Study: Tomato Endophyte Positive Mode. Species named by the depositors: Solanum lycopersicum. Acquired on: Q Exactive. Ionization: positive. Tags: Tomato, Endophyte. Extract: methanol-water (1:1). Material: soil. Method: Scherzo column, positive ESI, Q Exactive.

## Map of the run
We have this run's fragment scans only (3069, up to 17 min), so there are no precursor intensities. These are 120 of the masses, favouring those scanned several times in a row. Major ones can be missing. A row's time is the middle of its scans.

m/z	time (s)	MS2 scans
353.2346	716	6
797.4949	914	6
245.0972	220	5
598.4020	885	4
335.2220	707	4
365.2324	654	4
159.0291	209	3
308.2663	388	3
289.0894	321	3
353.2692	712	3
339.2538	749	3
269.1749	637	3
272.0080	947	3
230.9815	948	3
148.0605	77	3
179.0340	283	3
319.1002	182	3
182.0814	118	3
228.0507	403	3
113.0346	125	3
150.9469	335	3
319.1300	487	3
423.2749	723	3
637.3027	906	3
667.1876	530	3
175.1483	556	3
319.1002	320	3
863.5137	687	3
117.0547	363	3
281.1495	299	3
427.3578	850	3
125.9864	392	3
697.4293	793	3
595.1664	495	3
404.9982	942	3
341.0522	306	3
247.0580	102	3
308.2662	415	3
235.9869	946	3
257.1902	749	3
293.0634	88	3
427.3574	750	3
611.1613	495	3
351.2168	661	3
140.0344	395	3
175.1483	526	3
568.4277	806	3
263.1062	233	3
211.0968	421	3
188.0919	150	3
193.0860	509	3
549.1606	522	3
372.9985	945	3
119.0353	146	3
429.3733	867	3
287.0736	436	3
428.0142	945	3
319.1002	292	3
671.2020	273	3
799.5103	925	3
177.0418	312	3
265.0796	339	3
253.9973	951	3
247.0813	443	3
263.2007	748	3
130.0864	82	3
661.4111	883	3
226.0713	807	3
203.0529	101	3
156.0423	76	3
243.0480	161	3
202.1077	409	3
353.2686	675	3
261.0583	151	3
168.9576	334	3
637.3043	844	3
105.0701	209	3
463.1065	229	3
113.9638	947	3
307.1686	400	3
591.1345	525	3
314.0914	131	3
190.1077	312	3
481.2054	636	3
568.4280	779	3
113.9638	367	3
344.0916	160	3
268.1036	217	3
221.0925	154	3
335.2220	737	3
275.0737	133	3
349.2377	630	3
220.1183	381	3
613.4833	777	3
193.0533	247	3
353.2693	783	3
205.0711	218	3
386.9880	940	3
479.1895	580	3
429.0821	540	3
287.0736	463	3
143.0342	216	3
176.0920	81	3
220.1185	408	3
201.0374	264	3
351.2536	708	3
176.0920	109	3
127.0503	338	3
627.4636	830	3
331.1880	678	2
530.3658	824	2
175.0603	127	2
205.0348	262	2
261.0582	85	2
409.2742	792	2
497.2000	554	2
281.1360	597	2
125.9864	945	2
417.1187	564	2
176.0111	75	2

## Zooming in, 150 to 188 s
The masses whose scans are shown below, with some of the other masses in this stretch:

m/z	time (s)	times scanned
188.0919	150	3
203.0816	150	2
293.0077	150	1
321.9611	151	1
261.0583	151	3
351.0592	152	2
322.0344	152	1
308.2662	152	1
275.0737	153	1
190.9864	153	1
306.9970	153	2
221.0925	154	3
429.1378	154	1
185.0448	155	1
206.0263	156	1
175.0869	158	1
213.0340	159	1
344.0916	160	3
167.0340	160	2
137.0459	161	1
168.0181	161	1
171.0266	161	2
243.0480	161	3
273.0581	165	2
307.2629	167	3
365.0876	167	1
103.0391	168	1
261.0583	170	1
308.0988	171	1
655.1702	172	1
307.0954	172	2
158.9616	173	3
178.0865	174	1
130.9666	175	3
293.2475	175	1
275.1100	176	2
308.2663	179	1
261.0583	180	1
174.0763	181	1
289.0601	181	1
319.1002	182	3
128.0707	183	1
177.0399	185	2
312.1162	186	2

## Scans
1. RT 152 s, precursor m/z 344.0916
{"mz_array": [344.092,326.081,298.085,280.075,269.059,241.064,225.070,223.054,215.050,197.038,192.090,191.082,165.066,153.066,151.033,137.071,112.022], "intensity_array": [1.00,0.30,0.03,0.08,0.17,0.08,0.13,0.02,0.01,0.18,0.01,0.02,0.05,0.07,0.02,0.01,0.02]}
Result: C13H18N3O6S+; most likely C13H17N3O6S as [M+H]+. No structure assigned. Estimated probability 0.72.
Peak assignments: 112.022 = C5H6NS+ | 137.071 = C7H9N2O+ | 151.033 = C7H7N2S+ | 153.066 = C7H9N2O2+ | 165.066 = C8H9N2O2+ | 191.082 = C10H11N2O2+ | 197.038 = C8H9N2O2S+ | 223.054 = C10H11N2O2S+ | 225.070 = C10H13N2O2S+ | 241.064 = C10H13N2O3S+ | 269.059 = C11H13N2O4S+ (C2H5NO2 lost) | 280.075 = C12H14N3O3S+ (CH2O2 + H2O lost) | 298.085 = C12H16N3O4S+ (CH2O2 lost) | 326.081 = C13H16N3O5S+ (H2O lost) | 344.092 = C13H18N3O6S+ precursor

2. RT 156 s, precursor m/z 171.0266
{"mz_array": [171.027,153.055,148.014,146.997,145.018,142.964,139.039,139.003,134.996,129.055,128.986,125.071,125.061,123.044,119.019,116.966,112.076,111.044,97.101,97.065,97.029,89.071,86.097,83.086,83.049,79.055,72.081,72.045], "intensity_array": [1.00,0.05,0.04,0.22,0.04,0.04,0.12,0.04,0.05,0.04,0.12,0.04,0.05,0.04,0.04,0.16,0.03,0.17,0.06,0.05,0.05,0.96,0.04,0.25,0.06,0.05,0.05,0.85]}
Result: Tentative composition C5H8NaO5+. This ion alone may not settle the call. Some main peaks are unassigned, so the spectrum may be mixed.

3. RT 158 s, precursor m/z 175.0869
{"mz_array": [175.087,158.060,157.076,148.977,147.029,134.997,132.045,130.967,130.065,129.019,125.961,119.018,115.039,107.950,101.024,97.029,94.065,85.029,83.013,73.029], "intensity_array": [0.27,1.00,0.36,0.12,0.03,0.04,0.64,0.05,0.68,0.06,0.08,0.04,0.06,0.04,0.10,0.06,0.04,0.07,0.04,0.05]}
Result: C10H11N2O+; most likely C10H10N2O as [M+H]+. No structure assigned. Estimated probability 0.84.
Peak assignments: 130.065 = C9H8N+ (CH3NO lost) | 132.045 = C8H6NO+ (C2H5N lost) | 157.076 = C10H9N2+ (H2O lost) | 158.060 = C10H8NO+ (NH3 lost) | 175.087 = C10H11N2O+ precursor

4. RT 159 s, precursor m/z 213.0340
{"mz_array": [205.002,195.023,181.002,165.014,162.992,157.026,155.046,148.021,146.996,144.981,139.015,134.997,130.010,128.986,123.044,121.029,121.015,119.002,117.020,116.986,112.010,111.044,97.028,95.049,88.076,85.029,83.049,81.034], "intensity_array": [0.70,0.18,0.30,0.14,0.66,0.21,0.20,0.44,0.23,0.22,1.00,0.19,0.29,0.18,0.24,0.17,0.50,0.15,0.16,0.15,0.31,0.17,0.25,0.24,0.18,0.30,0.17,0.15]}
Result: Neutral losses: H2O to 195.023. Small ions: 123.044 C7H7O2+, 111.044 C6H7O2+, 97.028 C5H5O2+, 95.049 C6H7O+, 85.029 C4H5O2+, 83.049 C5H7O+, 81.034 C5H5O+. No formula scored well. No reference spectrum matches.

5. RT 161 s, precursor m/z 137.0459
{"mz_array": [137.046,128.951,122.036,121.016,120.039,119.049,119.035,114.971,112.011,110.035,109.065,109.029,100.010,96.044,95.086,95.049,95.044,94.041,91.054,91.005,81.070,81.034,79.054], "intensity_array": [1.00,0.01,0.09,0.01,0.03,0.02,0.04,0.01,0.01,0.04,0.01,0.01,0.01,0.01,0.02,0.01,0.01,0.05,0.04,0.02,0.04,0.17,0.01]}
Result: C5H5N4O+; most likely C5H4N4O as [M+H]+. No structure assigned.

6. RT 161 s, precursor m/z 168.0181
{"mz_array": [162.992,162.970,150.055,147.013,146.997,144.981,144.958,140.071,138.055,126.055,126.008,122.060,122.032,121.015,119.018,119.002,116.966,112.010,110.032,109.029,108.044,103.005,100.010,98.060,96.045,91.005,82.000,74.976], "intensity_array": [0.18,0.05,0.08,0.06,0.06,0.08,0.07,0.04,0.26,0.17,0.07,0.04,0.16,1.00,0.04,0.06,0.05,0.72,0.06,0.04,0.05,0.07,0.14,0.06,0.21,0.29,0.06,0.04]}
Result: No formula scored well. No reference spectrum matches.

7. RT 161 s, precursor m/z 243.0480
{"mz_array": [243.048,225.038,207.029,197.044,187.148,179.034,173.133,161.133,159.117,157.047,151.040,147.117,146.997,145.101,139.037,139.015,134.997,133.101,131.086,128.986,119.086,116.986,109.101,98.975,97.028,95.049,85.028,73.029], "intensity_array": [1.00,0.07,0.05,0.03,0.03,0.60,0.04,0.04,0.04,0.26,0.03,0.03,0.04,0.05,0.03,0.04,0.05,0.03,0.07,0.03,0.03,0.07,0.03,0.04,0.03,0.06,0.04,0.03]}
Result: Tentative composition C8H12NaO7+.

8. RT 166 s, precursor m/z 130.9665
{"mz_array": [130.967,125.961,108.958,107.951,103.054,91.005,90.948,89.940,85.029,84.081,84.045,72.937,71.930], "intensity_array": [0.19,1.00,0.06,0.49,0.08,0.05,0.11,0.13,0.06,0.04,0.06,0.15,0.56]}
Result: Reads as inorganic or metal-containing ion. Estimated probability 0.80.

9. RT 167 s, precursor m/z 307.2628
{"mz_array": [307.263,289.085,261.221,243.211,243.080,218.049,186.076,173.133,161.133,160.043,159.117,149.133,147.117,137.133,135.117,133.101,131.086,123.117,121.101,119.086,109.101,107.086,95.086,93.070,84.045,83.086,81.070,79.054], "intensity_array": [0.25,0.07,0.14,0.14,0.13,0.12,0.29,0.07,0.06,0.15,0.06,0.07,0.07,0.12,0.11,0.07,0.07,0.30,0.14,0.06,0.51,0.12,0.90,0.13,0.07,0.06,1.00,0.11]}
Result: C20H35O2+; most likely C20H34O2 as [M+H]+. No structure assigned. Estimated probability 0.95.
Peak assignments: 79.054 = C6H7+ | 81.070 = C6H9+ | 83.086 = C6H11+ | 93.070 = C7H9+ | 95.086 = C7H11+ | 107.086 = C8H11+ | 109.101 = C8H13+ | 119.086 = C9H11+ | 121.101 = C9H13+ | 123.117 = C9H15+ | 131.086 = C10H11+ | 133.101 = C10H13+ | 135.117 = C10H15+ | 137.133 = C10H17+ | 147.117 = C11H15+ | 149.133 = C11H17+ | 159.117 = C12H15+ | 161.133 = C12H17+ | 243.211 = C18H27+ | 261.221 = C18H29O+ (C2H6O lost) | 307.263 = C20H35O2+ precursor

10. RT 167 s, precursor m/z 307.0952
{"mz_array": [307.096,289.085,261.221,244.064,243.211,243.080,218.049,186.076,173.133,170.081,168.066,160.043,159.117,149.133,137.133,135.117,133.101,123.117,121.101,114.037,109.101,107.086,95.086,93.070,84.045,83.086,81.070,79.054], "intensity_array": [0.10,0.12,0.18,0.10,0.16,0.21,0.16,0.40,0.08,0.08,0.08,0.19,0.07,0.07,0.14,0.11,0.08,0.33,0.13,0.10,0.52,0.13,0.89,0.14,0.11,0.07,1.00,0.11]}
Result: Neutral losses: H2O to 289.085, CH2O2 + H2O to 243.080. Small ions: 170.081 C8H12NO3+, 168.066 C8H10NO3+, 149.133 C11H17+, 137.133 C10H17+, 135.117 C10H15+, 133.101 C10H13+, 123.117 C9H15+, 121.101 C9H13+, 109.101 C8H13+, 107.086 C8H11+, 95.086 C7H11+, 93.070 C7H9+, 84.045 C4H6NO+, 83.086 C6H11+, 81.070 C6H9+, 79.054 C6H7+. Tentative formulas, best first: C11H19N2O6S+ 0.43. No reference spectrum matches.

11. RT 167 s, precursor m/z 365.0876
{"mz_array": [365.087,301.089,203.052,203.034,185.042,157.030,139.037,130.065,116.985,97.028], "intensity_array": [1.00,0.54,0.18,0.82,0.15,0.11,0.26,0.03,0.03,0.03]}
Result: C12H22NaO9S+; most likely C12H22O9S as [M+Na]+. No structure assigned. Estimated probability 0.96.
Candidates for C12H22O9S [M+Na]+, with the chance of each: C[S+]([O-])CCCC(OC1OC(CO)C(O)C(O)C1O)C(=O)O (in silico) (0.11) | something else (0.89)
Peak assignments: 139.037 = C5H8NaO3+ | 203.052 = C6H12NaO6+ | 301.089 = C11H18NaO8+ (CH4OS lost) | 365.087 = C12H22NaO9S+ precursor

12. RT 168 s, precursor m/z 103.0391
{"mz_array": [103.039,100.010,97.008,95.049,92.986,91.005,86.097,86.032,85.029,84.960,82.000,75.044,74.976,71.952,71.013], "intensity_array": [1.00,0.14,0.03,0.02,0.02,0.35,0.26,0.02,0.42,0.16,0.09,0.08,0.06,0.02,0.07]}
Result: Neutral losses: H2O to 85.029, CO to 75.044, CH4O to 71.013. Small ions: 85.029 C4H5O2+, 75.044 C3H7O2+, 71.013 C3H3O2+. No formula scored well. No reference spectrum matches.

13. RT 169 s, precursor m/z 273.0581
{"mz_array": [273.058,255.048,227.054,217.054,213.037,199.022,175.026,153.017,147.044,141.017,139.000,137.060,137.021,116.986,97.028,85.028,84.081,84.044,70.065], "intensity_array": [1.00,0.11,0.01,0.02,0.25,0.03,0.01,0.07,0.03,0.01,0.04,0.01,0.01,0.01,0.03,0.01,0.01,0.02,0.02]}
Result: C9H14NaO8+; most likely C9H14O8 as [M+Na]+. No structure assigned. Estimated probability 0.89.
Peak assignments: 97.028 = C5H5O2+ | 139.000 = C4H4NaO4+ | 147.044 = C9H7O2+ | 153.017 = C5H6NaO4+ | 199.022 = C6H8NaO6+ (C3H6O2 lost) | 213.037 = C7H10NaO6+ (C2H4O2 lost) | 255.048 = C9H12NaO7+ (H2O lost) | 273.058 = C9H14NaO8+ precursor

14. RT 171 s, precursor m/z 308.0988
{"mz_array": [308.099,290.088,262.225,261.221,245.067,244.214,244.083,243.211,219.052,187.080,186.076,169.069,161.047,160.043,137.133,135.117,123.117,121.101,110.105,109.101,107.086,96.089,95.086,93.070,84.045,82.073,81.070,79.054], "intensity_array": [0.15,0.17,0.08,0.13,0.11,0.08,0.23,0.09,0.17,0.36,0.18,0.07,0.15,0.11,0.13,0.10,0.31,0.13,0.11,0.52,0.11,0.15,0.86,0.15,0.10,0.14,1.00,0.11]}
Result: Tentative composition C12H22NO4S2+. Estimated probability 0.59.
Peak assignments: 79.054 = C6H7+ | 81.070 = C6H9+ | 84.045 = C4H6NO+ | 93.070 = C7H9+ | 95.086 = C7H11+ | 107.086 = C8H11+ | 109.101 = C8H13+ | 121.101 = C9H13+ | 123.117 = C9H15+ | 135.117 = C10H15+ | 137.133 = C10H17+ | 160.043 = C6H10NO2S+ | 161.047 = C7H13S2+ | 169.069 = C9H13OS+ | 186.076 = C8H12NO4+ | 187.080 = C9H15O2S+ | 219.052 = C9H15O2S2+ (C3H7NO2 lost) | 244.083 = C11H18NOS2+ (CH2O2 + H2O lost) | 245.067 = C11H17O2S2+ (CH5NO2 lost) | 290.088 = C12H20NO3S2+ (H2O lost) | 308.099 = C12H22NO4S2+ precursor

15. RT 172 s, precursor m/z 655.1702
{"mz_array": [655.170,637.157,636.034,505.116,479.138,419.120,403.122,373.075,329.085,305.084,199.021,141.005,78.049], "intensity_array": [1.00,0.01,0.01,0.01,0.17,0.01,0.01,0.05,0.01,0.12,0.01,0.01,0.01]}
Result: C23H36NaO20+; most likely C23H36O20 as [M+Na]+. No structure assigned. Estimated probability 0.96. Class: Organooxygen compounds.
Peak assignments: 199.021 = C6H8NaO6+ | 305.084 = C10H18NaO9+ | 329.085 = C12H18NaO9+ | 373.075 = C13H18NaO11+ | 419.120 = C17H23O12+ | 479.138 = C17H28NaO14+ | 505.116 = C18H26NaO15+ | 637.157 = C23H34NaO19+ (H2O lost) | 655.170 = C23H36NaO20+ precursor

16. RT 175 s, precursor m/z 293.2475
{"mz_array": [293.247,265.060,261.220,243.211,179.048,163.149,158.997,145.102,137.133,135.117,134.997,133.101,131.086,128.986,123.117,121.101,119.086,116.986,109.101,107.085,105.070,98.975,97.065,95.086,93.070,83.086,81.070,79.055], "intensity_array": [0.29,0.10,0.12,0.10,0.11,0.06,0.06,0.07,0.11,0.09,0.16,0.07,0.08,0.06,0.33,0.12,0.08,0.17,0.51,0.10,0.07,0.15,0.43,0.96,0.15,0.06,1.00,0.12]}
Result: A weak lead: FA 18:3 methyl ester, C19H32O2, [M+H]+. Estimated probability 0.56.
Peak assignments: 79.055 = C6H7+ | 81.070 = C6H9+ | 83.086 = C6H11+ | 93.070 = C7H9+ | 95.086 = C7H11+ | 97.065 = C6H9O+ | 105.070 = C8H9+ | 107.085 = C8H11+ | 109.101 = C8H13+ | 119.086 = C9H11+ | 121.101 = C9H13+ | 123.117 = C9H15+ | 131.086 = C10H11+ | 133.101 = C10H13+ | 135.117 = C10H15+ | 137.133 = C10H17+ | 145.102 = C11H13+ | 163.149 = C12H19+ | 243.211 = C18H27+ | 293.247 = C19H33O2+ precursor

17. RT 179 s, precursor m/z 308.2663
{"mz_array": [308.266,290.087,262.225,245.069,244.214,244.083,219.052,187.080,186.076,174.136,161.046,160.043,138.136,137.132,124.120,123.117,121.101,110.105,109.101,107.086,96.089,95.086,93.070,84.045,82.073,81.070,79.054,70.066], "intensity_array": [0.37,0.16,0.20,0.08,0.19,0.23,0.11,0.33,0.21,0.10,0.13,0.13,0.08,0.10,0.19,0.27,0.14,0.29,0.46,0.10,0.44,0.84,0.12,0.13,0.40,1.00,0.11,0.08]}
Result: Tentative composition C20H35O2+. What was isolated is the M+1 isotope of that ion.

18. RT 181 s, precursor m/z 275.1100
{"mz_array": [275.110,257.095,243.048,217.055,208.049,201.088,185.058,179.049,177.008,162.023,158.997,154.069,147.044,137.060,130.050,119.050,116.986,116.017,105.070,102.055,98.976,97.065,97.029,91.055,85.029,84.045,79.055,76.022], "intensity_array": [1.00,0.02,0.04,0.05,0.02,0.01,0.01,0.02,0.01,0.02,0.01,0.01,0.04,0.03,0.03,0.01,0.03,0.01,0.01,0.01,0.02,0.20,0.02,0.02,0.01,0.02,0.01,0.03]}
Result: C10H20NaO7+; most likely C10H20O7 as [M+Na]+. No structure assigned. This ion alone may not settle the call. Estimated probability 0.92.
Peak assignments: 79.055 = C6H7+ | 85.029 = C4H5O2+ | 91.055 = C7H7+ | 97.029 = C5H5O2+ | 97.065 = C6H9O+ | 105.070 = C8H9+ | 119.050 = C8H7O+ | 137.060 = C8H9O2+ | 147.044 = C9H7O2+ | 275.110 = C10H20NaO7+ precursor

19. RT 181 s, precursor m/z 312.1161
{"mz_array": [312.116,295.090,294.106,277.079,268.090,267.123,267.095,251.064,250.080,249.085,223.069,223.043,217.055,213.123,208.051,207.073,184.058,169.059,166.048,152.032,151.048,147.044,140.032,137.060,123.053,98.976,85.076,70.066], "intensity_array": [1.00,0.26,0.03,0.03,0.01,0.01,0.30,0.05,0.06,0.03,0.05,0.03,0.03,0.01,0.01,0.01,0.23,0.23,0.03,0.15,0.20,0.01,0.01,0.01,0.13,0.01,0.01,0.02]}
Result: Neutral losses: NH3 to 295.090, CH3NO to 267.095. Tentative formulas, best first: C11H19N3NaO6+ 0.57. Top candidate: [M+Na]+ of C11H19N3O6. Under C11H19N3NaO6+: fragments: 295.090 C11H16N2NaO6+, 294.106 C11H17N3NaO5+, 268.090 C9H15N3NaO5+, 267.095 C10H16N2NaO5+, 251.064 C9H12N2NaO5+, 250.080 C9H13N3NaO4+, 249.085 C10H14N2NaO4+, 223.069 C8H12N2NaO4+, 184.058 C6H11NNaO4+, 169.059 C5H10N2NaO3+, 166.048 C6H9NNaO3+, 152.032 C5H7NNaO3+, 151.048 C5H8N2NaO2+, 147.044 C9H7O2+, 137.060 C8H9O2+, 123.053 C4H8N2NaO+, 70.066 C4H8N+. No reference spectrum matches. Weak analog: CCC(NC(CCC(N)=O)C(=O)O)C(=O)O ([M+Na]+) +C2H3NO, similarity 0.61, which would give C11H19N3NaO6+.

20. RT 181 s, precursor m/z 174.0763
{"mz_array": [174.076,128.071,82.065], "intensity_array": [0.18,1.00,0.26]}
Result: C7H12NO4+; most likely C7H11NO4 as [M+H]+. No structure assigned. Estimated probability 0.85.
Peak assignments: 82.065 = C5H8N+ (C2H4O4 lost) | 128.071 = C6H10NO2+ (CH2O2 lost) | 174.076 = C7H12NO4+ precursor

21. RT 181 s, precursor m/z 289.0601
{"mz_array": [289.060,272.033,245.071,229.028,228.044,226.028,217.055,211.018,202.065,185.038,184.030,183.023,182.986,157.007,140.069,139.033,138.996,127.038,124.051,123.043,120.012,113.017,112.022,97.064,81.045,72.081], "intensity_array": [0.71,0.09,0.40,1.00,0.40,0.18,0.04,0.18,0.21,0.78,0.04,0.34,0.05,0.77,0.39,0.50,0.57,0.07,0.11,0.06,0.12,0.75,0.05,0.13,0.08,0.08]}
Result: C9H13N4O5S+; most likely C9H12N4O5S as [M+H]+. No structure assigned. Estimated probability 0.83.
Peak assignments: 72.081 = C4H10N+ | 81.045 = C4H5N2+ | 112.022 = C5H6NS+ | 113.017 = C4H5N2S+ | 120.012 = C3H6NO2S+ | 124.051 = C5H6N3O+ | 138.996 = C5H3N2OS+ | 139.033 = C6H7N2S+ | 140.069 = C5H8N4O+• | 157.007 = C5H5N2O2S+ | 183.023 = C7H7N2O2S+ | 185.038 = C7H9N2O2S+ | 202.065 = C7H12N3O2S+ (C2HNO3 lost) | 211.018 = C8H7N2O3S+ (CH6N2O2 lost) | 226.028 = C8H8N3O3S+ (CH5NO2 lost) | 228.044 = C8H10N3O3S+ (CH3NO2 lost) | 229.028 = C8H9N2O4S+ (CH4N2O lost) | 245.071 = C8H13N4O3S+ (CO2 lost) | 272.033 = C9H10N3O5S+ (NH3 lost) | 289.060 = C9H13N4O5S+ precursor

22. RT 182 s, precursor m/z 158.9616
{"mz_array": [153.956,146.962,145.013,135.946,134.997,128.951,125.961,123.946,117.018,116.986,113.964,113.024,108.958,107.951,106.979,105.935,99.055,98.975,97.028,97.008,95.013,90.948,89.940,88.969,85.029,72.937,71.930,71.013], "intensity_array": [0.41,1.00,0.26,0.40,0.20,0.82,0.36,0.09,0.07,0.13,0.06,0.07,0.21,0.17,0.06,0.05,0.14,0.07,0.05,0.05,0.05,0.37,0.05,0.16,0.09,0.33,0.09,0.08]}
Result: Reads as salt cluster ion. Estimated probability 0.80.

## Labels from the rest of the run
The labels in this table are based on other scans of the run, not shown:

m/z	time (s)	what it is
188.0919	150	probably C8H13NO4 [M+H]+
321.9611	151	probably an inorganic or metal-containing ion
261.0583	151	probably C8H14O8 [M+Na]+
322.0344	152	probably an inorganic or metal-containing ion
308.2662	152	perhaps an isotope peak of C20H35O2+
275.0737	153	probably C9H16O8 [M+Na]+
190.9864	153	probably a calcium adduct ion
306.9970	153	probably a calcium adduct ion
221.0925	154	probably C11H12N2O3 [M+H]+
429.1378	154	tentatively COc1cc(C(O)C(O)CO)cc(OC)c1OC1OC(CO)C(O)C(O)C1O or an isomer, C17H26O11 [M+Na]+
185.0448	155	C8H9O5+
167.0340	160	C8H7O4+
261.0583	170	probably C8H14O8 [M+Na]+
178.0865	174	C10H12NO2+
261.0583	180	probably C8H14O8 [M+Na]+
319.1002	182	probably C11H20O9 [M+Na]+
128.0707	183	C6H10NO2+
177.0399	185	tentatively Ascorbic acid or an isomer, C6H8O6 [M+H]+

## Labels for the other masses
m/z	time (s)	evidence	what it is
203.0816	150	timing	probably [M+H-H2O]+ of the molecule that gives 221.0925 (C11H12N2O3)
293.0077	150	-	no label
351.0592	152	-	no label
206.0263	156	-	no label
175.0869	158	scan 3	probably C10H10N2O [M+H]+
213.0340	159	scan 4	no label
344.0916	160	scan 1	probably C13H17N3O6S [M+H]+
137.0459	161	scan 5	probably C5H4N4O [M+H]+
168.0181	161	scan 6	no label
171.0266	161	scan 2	tentatively C5H8NaO5+ (the spectrum may be mixed)
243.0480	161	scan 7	tentatively C8H12NaO7+
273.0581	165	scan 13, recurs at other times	probably C9H14O8 [M+Na]+ (perhaps background, or a peak's tail)
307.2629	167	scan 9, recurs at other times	probably C20H34O2 [M+H]+ (perhaps background, or a peak's tail)
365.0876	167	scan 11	probably C12H22O9S [M+Na]+
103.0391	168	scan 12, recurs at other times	no label (perhaps background, or a peak's tail)
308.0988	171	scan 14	tentatively C12H22NO4S2+
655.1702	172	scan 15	probably C23H36O20 [M+Na]+
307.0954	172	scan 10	no label
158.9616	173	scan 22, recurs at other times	probably a salt cluster ion (perhaps background, or a peak's tail)
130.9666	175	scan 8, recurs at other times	probably an inorganic or metal-containing ion (perhaps background, or a peak's tail)
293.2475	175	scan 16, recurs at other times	tentatively FA 18:3 methyl ester, C19H32O2 [M+H]+ (perhaps background, or a peak's tail)
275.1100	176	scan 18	probably C10H20O7 [M+Na]+
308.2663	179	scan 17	perhaps an isotope peak of C20H35O2+
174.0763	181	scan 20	probably C7H11NO4 [M+H]+
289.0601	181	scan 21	probably C9H12N4O5S [M+H]+
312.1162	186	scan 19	no label

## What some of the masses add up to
- At 154 s, 2 masses probably come from one molecule, C11H12N2O3: 221.0925 [M+H]+ and 203.0816 [M+H-H2O]+.